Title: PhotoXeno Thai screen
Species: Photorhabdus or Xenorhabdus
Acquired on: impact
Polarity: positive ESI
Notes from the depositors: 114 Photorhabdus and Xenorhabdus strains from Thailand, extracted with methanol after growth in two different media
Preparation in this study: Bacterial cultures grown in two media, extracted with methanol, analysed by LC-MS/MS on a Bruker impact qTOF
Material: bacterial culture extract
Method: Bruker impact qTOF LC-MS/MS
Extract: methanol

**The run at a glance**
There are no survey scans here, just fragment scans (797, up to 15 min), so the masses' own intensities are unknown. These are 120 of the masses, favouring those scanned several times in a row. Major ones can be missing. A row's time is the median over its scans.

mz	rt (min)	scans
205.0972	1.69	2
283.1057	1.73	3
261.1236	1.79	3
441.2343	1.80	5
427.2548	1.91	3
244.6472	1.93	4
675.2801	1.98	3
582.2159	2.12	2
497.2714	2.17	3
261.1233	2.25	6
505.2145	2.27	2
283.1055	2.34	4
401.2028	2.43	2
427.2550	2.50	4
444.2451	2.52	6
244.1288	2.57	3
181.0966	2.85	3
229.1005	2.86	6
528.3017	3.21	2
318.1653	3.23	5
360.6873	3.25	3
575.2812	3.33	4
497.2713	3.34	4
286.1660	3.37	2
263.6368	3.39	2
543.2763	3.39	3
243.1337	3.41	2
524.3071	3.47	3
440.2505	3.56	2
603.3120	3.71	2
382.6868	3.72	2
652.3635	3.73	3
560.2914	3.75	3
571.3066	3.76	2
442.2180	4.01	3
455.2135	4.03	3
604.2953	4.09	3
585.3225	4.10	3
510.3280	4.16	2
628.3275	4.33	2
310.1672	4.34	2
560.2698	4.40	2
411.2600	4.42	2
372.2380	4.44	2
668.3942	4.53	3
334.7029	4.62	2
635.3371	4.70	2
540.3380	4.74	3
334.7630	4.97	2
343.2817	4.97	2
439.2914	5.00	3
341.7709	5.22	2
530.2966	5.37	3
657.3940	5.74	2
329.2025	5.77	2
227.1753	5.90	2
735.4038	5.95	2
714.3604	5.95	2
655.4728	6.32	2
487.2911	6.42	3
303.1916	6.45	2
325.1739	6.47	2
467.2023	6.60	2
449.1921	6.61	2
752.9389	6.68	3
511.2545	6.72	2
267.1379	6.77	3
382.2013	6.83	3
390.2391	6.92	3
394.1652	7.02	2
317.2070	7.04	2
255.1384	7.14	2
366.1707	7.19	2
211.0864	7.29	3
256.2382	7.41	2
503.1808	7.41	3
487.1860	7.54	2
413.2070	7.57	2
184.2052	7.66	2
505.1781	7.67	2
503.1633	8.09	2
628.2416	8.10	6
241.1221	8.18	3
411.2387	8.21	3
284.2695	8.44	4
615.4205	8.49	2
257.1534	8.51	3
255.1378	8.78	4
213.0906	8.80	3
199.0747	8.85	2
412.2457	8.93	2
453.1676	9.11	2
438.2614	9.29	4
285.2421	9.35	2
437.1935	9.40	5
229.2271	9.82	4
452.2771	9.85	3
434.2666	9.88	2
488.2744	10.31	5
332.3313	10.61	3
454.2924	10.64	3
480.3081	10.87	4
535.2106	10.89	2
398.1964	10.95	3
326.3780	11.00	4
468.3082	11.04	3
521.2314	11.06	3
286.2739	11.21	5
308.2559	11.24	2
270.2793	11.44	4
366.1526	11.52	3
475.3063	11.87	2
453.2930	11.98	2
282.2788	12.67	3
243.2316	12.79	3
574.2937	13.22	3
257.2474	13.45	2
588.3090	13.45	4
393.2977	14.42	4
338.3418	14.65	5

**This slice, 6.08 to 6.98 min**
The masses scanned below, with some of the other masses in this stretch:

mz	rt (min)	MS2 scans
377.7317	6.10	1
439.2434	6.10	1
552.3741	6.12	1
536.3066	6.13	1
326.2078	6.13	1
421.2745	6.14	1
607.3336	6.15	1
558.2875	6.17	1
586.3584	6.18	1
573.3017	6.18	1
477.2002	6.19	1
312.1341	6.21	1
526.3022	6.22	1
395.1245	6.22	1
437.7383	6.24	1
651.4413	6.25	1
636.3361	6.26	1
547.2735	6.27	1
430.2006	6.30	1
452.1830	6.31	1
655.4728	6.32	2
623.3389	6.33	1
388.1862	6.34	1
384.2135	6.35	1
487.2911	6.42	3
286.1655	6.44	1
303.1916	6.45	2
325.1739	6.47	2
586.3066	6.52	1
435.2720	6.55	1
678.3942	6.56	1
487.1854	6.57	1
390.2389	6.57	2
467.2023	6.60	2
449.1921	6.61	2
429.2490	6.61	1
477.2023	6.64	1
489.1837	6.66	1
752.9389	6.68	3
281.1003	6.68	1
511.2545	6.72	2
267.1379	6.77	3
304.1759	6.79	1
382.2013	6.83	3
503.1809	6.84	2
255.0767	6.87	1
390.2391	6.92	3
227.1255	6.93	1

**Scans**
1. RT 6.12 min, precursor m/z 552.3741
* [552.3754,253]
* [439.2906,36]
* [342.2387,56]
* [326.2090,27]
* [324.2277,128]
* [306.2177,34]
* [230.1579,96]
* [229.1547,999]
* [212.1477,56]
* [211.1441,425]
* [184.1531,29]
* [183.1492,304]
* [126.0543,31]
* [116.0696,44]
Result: Likely formula C28H49N5O6 ([M+H]+, ion C28H50N5O6+). Likely class: Carboxylic acids and derivatives.
Candidates for C28H49N5O6 [M+H]+, with the chance of each:
- 0.33 CC(C)CC(N)C(=O)N1CCCC1C(=O)NC(CC(C)C)C(=O)N1CCCC1C(=O)NC(CC(C)C)C(=O)O
- 0.10 CCC(C)C(N)C(=O)N1CCCC1C(=O)NC(C(=O)N1CCCC1C(=O)NC(C(=O)O)C(C)CC)C(C)CC (in silico)
- 0.57 other
Assigned peaks:
- 116.0696: C5H10NO2+
- 183.1492: C10H19N2O+
- 211.1441: C11H19N2O2+
- 324.2277: C17H30N3O3+
- 552.3754: C28H50N5O6+ precursor

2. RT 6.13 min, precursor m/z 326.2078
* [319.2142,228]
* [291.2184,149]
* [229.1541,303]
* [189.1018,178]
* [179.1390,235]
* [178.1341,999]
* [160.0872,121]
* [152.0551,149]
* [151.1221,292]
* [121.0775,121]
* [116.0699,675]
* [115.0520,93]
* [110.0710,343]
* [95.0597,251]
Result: Tentative composition C16H28N3O4+. This scan alone may not settle the call.
Assigned peaks:
- 95.0597: C5H7N2+
- 110.0710: C5H8N3+
- 115.0520: C9H7+
- 116.0699: C5H10NO2+
- 151.1221: C9H15N2+
- 229.1541: C11H21N2O3+

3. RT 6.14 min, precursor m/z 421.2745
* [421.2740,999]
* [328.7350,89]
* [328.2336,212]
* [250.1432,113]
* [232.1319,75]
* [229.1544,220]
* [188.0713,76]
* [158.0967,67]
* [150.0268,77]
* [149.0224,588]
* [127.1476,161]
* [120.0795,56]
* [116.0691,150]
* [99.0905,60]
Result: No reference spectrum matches. No confident formula. Fragments with one fitting formula: 127.1476 C9H19+, 116.0691 C5H10NO2+, 99.0905 C5H11N2+.

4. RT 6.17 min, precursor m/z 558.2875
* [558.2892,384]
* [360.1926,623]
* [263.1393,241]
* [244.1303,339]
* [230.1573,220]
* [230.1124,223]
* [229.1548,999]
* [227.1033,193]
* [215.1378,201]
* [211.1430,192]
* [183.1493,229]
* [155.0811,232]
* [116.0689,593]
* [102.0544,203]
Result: Tentative composition C26H41N5NaO7+. This ion alone may not settle the call.
Assigned peaks:
- 102.0544: C4H8NO2+
- 116.0689: C5H10NO2+
- 183.1493: C10H19N2O+
- 558.2892: C26H41N5NaO7+ precursor

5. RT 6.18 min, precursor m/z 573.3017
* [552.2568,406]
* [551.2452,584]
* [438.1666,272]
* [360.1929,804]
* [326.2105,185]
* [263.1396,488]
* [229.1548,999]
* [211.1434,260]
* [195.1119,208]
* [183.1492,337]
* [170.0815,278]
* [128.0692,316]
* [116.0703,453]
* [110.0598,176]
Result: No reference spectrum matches. No confident formula. Fragments with one fitting formula: 116.0703 C5H10NO2+.

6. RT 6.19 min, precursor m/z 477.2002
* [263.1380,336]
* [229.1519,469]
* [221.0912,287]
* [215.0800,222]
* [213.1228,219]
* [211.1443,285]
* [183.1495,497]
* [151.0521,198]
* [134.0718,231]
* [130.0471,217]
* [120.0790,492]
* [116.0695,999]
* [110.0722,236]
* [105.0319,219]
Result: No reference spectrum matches. Ranked ion formulas (unconfirmed): C27H29N2O6+, score 0.11. Fragments with one fitting formula: 116.0695 C5H10NO2+.

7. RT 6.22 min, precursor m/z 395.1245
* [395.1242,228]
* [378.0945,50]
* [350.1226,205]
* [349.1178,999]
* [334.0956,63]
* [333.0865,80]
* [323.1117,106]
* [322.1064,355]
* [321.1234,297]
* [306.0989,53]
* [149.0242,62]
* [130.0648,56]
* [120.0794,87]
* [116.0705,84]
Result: Tentative composition C21H19N2O6+.
Assigned peaks:
- 116.0705: C5H10NO2+
- 130.0648: C9H8N+
- 149.0242: C8H5O3+
- 321.1234: C19H17N2O3+
- 322.1064: C19H16NO4+
- 333.0865: C19H13N2O4+
- 349.1178: C20H17N2O4+
- 378.0945: C21H16NO6+
- 395.1242: C21H19N2O6+ precursor

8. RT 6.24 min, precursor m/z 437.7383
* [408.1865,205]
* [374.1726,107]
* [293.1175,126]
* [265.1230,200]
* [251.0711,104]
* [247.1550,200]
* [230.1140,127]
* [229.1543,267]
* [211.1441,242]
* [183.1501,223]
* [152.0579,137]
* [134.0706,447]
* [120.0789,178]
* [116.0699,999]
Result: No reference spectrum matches. No confident formula. Fragments with one fitting formula: 116.0699 C5H10NO2+.

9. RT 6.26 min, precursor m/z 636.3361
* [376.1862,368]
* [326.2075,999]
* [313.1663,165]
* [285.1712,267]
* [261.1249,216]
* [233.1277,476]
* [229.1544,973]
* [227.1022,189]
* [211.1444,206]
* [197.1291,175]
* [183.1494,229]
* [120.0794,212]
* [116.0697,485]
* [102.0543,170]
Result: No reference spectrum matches. No confident formula. Fragments with one fitting formula: 116.0697 C5H10NO2+, 102.0543 C4H8NO2+.

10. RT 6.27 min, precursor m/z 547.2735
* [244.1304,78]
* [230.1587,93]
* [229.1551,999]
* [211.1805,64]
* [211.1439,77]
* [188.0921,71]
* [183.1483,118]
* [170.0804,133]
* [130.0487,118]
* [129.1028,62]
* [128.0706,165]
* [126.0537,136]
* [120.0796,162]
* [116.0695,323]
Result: Likely formula C27H38N4O8 ([M+H]+, ion C27H39N4O8+).
Assigned peaks:
- 116.0695: C5H10NO2+
- 126.0537: C6H8NO2+
- 128.0706: C6H10NO2+
- 129.1028: C6H13N2O+
- 130.0487: C5H8NO3+
- 170.0804: C8H12NO3+
- 183.1483: C10H19N2O+
- 188.0921: C8H14NO4+
- 211.1439: C11H19N2O2+
- 211.1805: C12H23N2O+

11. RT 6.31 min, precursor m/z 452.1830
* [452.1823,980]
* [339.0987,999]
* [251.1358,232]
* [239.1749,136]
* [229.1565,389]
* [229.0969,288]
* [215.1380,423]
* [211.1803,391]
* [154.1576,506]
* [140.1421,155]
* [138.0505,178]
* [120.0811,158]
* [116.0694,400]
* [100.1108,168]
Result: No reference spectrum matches. Ranked ion formulas (unconfirmed): C21H30N3O6S+, score 0.10. Fragments with one fitting formula: 154.1576 C10H20N+, 140.1421 C9H18N+, 116.0694 C5H10NO2+, 100.1108 C6H14N+.

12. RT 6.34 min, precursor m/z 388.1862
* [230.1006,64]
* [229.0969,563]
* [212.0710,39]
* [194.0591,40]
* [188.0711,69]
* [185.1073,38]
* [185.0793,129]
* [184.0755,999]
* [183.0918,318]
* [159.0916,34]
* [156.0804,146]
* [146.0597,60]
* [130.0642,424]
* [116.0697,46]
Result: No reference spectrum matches. Ranked ion formulas (unconfirmed): C18H31NO6P+, score 0.14; C17H30N3O5S+, score 0.09.

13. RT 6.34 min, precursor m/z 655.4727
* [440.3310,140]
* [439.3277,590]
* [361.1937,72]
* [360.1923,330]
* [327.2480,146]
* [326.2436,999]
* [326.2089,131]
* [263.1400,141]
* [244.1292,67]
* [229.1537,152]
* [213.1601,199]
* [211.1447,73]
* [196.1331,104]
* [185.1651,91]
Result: Likely formula C33H62N6O7 ([M+H]+, ion C33H63N6O7+).
Assigned peaks:
- 185.1651: C10H21N2O+
- 196.1331: C11H18NO2+
- 229.1537: C11H21N2O3+
- 439.3277: C23H43N4O4+

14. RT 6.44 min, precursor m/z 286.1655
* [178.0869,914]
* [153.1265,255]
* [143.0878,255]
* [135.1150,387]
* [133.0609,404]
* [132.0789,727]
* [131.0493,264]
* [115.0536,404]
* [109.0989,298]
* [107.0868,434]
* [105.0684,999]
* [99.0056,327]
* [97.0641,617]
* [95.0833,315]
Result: Tentative composition C14H24NO5+. This ion alone may not settle the call.
Assigned peaks:
- 95.0833: C7H11+
- 97.0641: C6H9O+
- 99.0056: C4H3O3+
- 105.0684: C8H9+
- 107.0868: C8H11+
- 109.0989: C8H13+
- 115.0536: C9H7+
- 131.0493: C9H7O+
- 132.0789: C9H10N+
- 135.1150: C10H15+
- 153.1265: C10H17O+

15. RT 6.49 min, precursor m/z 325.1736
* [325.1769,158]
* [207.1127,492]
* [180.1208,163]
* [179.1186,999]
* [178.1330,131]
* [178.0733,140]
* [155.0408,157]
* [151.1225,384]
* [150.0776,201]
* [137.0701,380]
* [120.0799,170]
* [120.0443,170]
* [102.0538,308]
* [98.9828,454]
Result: Likely formula C14H26N2O5 ([M+Na]+, ion C14H26N2NaO5+). This scan alone may not settle the call.
Candidates for C14H26N2O5 [M+Na]+, with the chance of each:
- 0.10 3-hydroxydecanoyl asparagine, CCCCCCCC(O)CC(=O)NC(CC(N)=O)C(=O)O (in silico)
- 0.90 other
Assigned peaks:
- 102.0538: C4H8NO2+
- 120.0443: C7H6NO+
- 137.0701: C7H9N2O+
- 151.1225: C9H15N2+
- 155.0408: C4H8N2NaO3+
- 179.1186: C10H15N2O+
- 207.1127: C11H15N2O2+

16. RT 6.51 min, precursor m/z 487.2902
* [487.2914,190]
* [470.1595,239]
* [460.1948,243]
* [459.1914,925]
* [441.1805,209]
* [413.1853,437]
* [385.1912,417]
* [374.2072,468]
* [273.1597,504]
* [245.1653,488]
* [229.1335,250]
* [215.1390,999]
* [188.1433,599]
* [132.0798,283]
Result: Likely formula C26H38N4O5 ([M+H]+, ion C26H39N4O5+). This scan alone may not settle the call.
Assigned peaks:
- 132.0798: C9H10N+
- 188.1433: C13H18N+
- 215.1390: C10H19N2O3+
- 229.1335: C14H17N2O+
- 245.1653: C15H21N2O+
- 273.1597: C16H21N2O2+
- 487.2914: C26H39N4O5+ precursor

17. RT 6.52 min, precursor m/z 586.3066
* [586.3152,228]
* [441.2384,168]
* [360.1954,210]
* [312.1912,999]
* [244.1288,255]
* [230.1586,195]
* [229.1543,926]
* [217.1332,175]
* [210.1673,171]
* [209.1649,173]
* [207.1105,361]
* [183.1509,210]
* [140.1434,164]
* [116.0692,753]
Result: Tentative composition C26H44N5O10+. This scan alone may not settle the call.
Assigned peaks:
- 116.0692: C5H10NO2+
- 140.1434: C9H18N+
- 207.1105: C11H15N2O2+
- 209.1649: C12H21N2O+
- 217.1332: C13H17N2O+
- 229.1543: C11H21N2O3+
- 244.1288: C10H18N3O4+

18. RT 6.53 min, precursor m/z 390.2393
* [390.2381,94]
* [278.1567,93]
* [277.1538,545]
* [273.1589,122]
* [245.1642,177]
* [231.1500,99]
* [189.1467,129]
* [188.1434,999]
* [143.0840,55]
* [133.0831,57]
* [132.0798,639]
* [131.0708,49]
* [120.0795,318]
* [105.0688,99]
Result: Tentative composition C21H32N3O4+.
Assigned peaks:
- 105.0688: C8H9+
- 131.0708: C6H11O3+
- 132.0798: C9H10N+
- 143.0840: C11H11+
- 188.1434: C13H18N+
- 231.1500: C14H19N2O+
- 245.1642: C15H21N2O+
- 273.1589: C16H21N2O2+
- 390.2381: C21H32N3O4+ precursor

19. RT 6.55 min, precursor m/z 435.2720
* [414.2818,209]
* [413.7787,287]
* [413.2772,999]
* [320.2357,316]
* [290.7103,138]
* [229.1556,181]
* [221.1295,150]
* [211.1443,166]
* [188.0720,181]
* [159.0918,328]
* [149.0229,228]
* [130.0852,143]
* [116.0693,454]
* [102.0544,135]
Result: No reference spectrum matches. No confident formula. Fragments with one fitting formula: 116.0693 C5H10NO2+, 102.0544 C4H8NO2+.

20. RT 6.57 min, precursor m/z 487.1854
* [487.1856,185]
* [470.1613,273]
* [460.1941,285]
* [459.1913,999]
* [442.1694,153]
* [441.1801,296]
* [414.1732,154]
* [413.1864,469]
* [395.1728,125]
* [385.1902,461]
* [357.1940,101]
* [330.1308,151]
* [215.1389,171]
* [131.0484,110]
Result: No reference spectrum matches. Ranked ion formulas (unconfirmed): C16H31N4O13+, score 0.42; C25H31N2O6S+, score 0.28; C28H27N2O6+, score 0.18. Neutral losses: NH3 to 470.1613, CO to 459.1913, CH2O2 to 441.1801, C2H2O3 to 413.1864.

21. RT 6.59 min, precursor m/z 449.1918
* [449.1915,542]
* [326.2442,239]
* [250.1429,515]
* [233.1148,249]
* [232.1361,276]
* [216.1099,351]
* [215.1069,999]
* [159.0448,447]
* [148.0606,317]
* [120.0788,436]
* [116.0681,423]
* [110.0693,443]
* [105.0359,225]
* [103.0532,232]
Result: Tentative composition C22H29N2O8+. This scan alone may not settle the call.
Candidates for C22H28N2O8 [M+H]+, with the chance of each:
- 0.24 CC(=O)NC1CC(=O)OC1C(O)C(=O)NC(CC(C)C)C1Cc2cccc(O)c2C(=O)O1
- 0.76 other
Assigned peaks:
- 103.0532: C8H7+
- 116.0681: C5H10NO2+
- 148.0606: C5H10NO4+
- 159.0448: C10H7O2+
- 215.1069: C14H15O2+
- 233.1148: C14H17O3+
- 250.1429: C14H20NO3+
- 449.1915: C22H29N2O8+ precursor

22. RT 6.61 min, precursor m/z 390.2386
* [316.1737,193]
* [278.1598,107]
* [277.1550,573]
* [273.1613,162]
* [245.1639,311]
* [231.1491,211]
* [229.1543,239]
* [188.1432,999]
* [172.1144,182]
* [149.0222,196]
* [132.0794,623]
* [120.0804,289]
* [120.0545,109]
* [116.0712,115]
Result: Tentative composition C21H32N3O4+.
Assigned peaks:
- 116.0712: C5H10NO2+
- 120.0545: C6H6N3+
- 132.0794: C9H10N+
- 149.0222: C8H5O3+
- 188.1432: C13H18N+
- 229.1543: C11H21N2O3+
- 231.1491: C14H19N2O+
- 245.1639: C15H21N2O+
- 273.1613: C16H21N2O2+

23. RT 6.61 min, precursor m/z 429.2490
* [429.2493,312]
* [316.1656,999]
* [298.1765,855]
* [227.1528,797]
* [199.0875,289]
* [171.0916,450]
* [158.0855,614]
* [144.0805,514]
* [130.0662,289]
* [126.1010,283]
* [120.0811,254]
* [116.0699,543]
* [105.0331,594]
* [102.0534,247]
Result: Likely formula C23H32N4O4 ([M+H]+, ion C23H33N4O4+). This scan alone may not settle the call.
Assigned peaks:
- 102.0534: C4H8NO2+
- 105.0331: C7H5O+
- 116.0699: C5H10NO2+
- 126.1010: C6H12N3+
- 130.0662: C9H8N+
- 144.0805: C10H10N+
- 171.0916: C11H11N2+
- 199.0875: C12H11N2O+
- 227.1528: C15H19N2+
- 429.2493: C23H33N4O4+ precursor

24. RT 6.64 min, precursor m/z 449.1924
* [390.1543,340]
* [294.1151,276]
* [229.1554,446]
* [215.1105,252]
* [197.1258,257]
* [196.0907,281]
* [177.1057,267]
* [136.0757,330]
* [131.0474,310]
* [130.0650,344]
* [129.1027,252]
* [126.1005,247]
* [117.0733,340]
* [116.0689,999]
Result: Tentative composition C22H29N2O8+. This scan alone may not settle the call.
Candidates for C22H28N2O8 [M+H]+, with the chance of each:
- 0.24 CC(=O)NC1CC(=O)OC1C(O)C(=O)NC(CC(C)C)C1Cc2cccc(O)c2C(=O)O1
- 0.76 other
Assigned peaks:
- 116.0689: C5H10NO2+
- 129.1027: C6H13N2O+
- 130.0650: C9H8N+
- 131.0474: C9H7O+
- 136.0757: C8H10NO+
- 197.1258: C10H17N2O2+
- 294.1151: C11H20NO8+
- 390.1543: C20H24NO7+

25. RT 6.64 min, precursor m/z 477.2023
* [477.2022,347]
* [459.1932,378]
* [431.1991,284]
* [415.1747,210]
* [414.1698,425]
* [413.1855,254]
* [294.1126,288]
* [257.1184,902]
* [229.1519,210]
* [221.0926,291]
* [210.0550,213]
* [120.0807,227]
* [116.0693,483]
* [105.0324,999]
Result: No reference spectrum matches. Ranked ion formulas (unconfirmed): C24H33N2O6S+, score 0.31; C27H29N2O6+, score 0.22. Neutral losses: H2O to 459.1932, CH2O2 to 431.1991, CH2O2 + H2O to 413.1855. Fragments with one fitting formula: 116.0693 C5H10NO2+.

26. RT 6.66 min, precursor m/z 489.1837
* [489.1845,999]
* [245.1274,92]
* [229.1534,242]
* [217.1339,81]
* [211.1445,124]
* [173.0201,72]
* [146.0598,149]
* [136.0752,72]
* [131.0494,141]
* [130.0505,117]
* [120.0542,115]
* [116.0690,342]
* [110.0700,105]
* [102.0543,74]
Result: Likely formula C22H30N2O9 ([M+Na]+, ion C22H30N2NaO9+). This ion alone may not settle the call.
Assigned peaks:
- 102.0543: C4H8NO2+
- 116.0690: C5H10NO2+
- 130.0505: C5H8NO3+
- 131.0494: C9H7O+
- 136.0752: C8H10NO+
- 146.0598: C9H8NO+
- 217.1339: C13H17N2O+
- 489.1845: C22H30N2NaO9+ precursor

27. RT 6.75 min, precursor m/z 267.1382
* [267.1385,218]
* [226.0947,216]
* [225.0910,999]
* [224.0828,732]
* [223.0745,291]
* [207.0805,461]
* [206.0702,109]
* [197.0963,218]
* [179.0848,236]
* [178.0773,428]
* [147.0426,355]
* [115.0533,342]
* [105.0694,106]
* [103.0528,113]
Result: Probably not a sample metabolite as such: calcium adduct ion, CaC15H24Na+.

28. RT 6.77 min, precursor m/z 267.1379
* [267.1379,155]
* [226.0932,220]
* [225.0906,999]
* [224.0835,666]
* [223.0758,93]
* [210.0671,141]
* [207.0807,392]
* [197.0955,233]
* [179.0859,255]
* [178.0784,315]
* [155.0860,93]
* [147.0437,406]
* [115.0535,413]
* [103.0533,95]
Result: Probably not a sample metabolite as such: calcium adduct ion, CaC15H24Na+.

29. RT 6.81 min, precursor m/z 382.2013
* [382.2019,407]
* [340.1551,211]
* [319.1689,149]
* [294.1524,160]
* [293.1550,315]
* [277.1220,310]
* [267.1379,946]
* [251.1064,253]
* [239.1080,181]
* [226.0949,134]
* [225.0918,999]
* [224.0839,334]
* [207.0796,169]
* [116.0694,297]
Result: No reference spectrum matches. Ranked ion formulas (unconfirmed): C20H32NO4S+, score 0.57; C23H28NO4+, score 0.42. The first would be C20H31NO4S as [M+H]+. Under C20H32NO4S+: fragment formulas: 340.1551 C17H26NO4S+, 319.1689 C19H27O2S+, 294.1524 C16H24NO2S+, 293.1550 C17H25O2S+, 277.1220 C16H21O2S+, 251.1064 C14H19O2S+, 239.1080 C13H19O2S+, 225.0918 C12H17O2S+, 207.0796 C15H11O+, 116.0694 C5H10NO2+. Neutral losses: C3H6 to 340.1551.

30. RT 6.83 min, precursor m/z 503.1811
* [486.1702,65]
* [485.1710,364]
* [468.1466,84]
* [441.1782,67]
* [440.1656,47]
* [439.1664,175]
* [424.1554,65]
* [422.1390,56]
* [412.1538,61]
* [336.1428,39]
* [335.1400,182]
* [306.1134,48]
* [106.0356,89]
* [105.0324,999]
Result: Likely formula C28H26N2O7 ([M+H]+, ion C28H27N2O7+).
Assigned peaks:
- 105.0324: C7H5O+
- 412.1538: C26H22NO4+
- 422.1390: C27H20NO4+
- 424.1554: C27H22NO4+
- 439.1664: C27H23N2O4+
- 441.1782: C27H25N2O4+
- 468.1466: C28H22NO6+
- 485.1710: C28H25N2O6+

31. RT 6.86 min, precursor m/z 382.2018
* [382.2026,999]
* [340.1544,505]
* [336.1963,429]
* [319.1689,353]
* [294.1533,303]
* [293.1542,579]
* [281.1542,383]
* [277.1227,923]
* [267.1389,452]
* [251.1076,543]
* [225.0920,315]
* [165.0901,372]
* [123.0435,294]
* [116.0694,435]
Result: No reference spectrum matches. Ranked ion formulas (unconfirmed): C20H32NO4S+, score 0.74; C23H28NO4+, score 0.25. The first would be C20H31NO4S as [M+H]+. Under C20H32NO4S+: assigned product ions: 340.1544 C17H26NO4S+, 336.1963 C19H30NO2S+, 319.1689 C19H27O2S+, 294.1533 C16H24NO2S+, 293.1542 C17H25O2S+, 277.1227 C16H21O2S+, 251.1076 C14H19O2S+, 225.0920 C12H17O2S+, 165.0901 C10H13O2+, 123.0435 C7H7O2+, 116.0694 C5H10NO2+. Neutral losses: C3H6 to 340.1544, CH2O2 to 336.1963.

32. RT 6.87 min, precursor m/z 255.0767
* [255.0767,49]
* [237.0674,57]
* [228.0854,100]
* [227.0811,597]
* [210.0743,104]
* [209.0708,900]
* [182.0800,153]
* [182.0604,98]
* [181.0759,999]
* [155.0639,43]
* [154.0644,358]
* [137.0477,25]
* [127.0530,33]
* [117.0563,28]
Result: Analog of 3-(9H-pyrido(3,4-b)indol-1-yl)propanoic acid (O=C(O)CCc1nccc2c1[nH]c1ccccc12); mass difference +13.9793, +O -H2. Ion C14H11N2O3+, neutral C14H10N2O3. Treat the relationship as a lead only.
Assigned peaks:
- 154.0644: C11H8N+
- 181.0759: C12H9N2+
- 182.0604: C12H8NO+
- 209.0708: C13H9N2O+
- 255.0767: C14H11N2O3+ precursor

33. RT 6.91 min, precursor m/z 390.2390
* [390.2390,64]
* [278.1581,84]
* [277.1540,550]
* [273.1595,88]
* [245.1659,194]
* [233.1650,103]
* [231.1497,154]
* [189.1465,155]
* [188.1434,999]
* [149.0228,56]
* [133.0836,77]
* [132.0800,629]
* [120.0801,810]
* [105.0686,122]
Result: Tentative composition C21H32N3O4+.
Assigned peaks:
- 105.0686: C8H9+
- 132.0800: C9H10N+
- 149.0228: C8H5O3+
- 188.1434: C13H18N+
- 231.1497: C14H19N2O+
- 233.1650: C14H21N2O+
- 245.1659: C15H21N2O+
- 273.1595: C16H21N2O2+
- 390.2390: C21H32N3O4+ precursor

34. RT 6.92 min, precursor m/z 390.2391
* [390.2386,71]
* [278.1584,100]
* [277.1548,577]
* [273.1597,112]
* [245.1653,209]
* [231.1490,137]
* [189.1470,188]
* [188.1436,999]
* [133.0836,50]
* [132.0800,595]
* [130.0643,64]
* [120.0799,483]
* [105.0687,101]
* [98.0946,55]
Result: Tentative composition C21H32N3O4+.
Assigned peaks:
- 98.0946: C6H12N+
- 105.0687: C8H9+
- 130.0643: C9H8N+
- 132.0800: C9H10N+
- 188.1436: C13H18N+
- 231.1490: C14H19N2O+
- 245.1653: C15H21N2O+
- 273.1597: C16H21N2O2+
- 390.2386: C21H32N3O4+ precursor

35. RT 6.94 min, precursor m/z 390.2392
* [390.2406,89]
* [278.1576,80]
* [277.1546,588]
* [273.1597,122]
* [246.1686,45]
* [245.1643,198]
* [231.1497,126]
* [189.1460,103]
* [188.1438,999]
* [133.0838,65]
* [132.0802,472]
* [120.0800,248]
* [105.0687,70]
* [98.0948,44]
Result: Tentative composition C21H32N3O4+.
Assigned peaks:
- 98.0948: C6H12N+
- 105.0687: C8H9+
- 132.0802: C9H10N+
- 188.1438: C13H18N+
- 231.1497: C14H19N2O+
- 245.1643: C15H21N2O+
- 273.1597: C16H21N2O2+
- 390.2406: C21H32N3O4+ precursor

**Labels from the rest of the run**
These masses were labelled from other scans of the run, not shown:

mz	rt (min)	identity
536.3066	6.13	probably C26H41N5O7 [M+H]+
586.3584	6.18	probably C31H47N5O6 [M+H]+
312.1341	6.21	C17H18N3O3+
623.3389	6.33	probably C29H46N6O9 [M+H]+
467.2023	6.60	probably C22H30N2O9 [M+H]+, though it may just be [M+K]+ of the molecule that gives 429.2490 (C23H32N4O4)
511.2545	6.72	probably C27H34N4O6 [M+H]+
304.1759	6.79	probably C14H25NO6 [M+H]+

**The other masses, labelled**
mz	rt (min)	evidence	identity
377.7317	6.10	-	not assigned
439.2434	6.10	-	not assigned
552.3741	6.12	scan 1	probably C28H49N5O6 [M+H]+
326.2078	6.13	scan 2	tentatively C16H28N3O4+
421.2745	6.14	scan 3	not assigned
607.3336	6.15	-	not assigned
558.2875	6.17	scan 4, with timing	probably [M+Na]+ of the molecule that gives 536.3066 (C26H41N5O7)
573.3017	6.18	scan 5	not assigned
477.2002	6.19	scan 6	not assigned
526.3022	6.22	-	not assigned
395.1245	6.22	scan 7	tentatively C21H19N2O6+
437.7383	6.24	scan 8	not assigned
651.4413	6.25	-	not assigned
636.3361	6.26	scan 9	not assigned
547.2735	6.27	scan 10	probably C27H38N4O8 [M+H]+
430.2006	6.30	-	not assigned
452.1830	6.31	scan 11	not assigned
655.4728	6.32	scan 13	probably C33H62N6O7 [M+H]+
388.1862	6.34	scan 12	not assigned
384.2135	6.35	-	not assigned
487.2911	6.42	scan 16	probably C26H38N4O5 [M+H]+
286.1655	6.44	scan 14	tentatively C14H24NO5+
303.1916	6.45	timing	probably [M+H]+ of the molecule that gives 325.1739 (C14H26N2O5)
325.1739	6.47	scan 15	probably C14H26N2O5 [M+Na]+
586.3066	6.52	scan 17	tentatively C26H44N5O10+
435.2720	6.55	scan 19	not assigned
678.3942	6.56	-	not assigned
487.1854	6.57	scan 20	not assigned
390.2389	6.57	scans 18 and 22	tentatively C21H32N3O4+
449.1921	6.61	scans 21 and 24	tentatively C22H29N2O8+
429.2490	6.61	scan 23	probably C23H32N4O4 [M+H]+
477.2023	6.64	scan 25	not assigned
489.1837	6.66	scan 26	probably C22H30N2O9 [M+Na]+
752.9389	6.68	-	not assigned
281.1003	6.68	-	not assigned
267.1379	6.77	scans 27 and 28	probably a calcium adduct ion
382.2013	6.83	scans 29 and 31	not assigned
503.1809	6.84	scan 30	probably C28H26N2O7 [M+H]+
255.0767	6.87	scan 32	C14H11N2O3+
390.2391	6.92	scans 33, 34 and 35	tentatively C21H32N3O4+
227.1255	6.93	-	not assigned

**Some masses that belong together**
- At 6.13 min, 2 masses probably come from one molecule, C26H41N5O7: 536.3066 [M+H]+ and 558.2875 [M+Na]+.
- At 6.47 min, 2 masses probably come from one molecule, C14H26N2O5: 325.1739 [M+Na]+ and 303.1916 [M+H]+.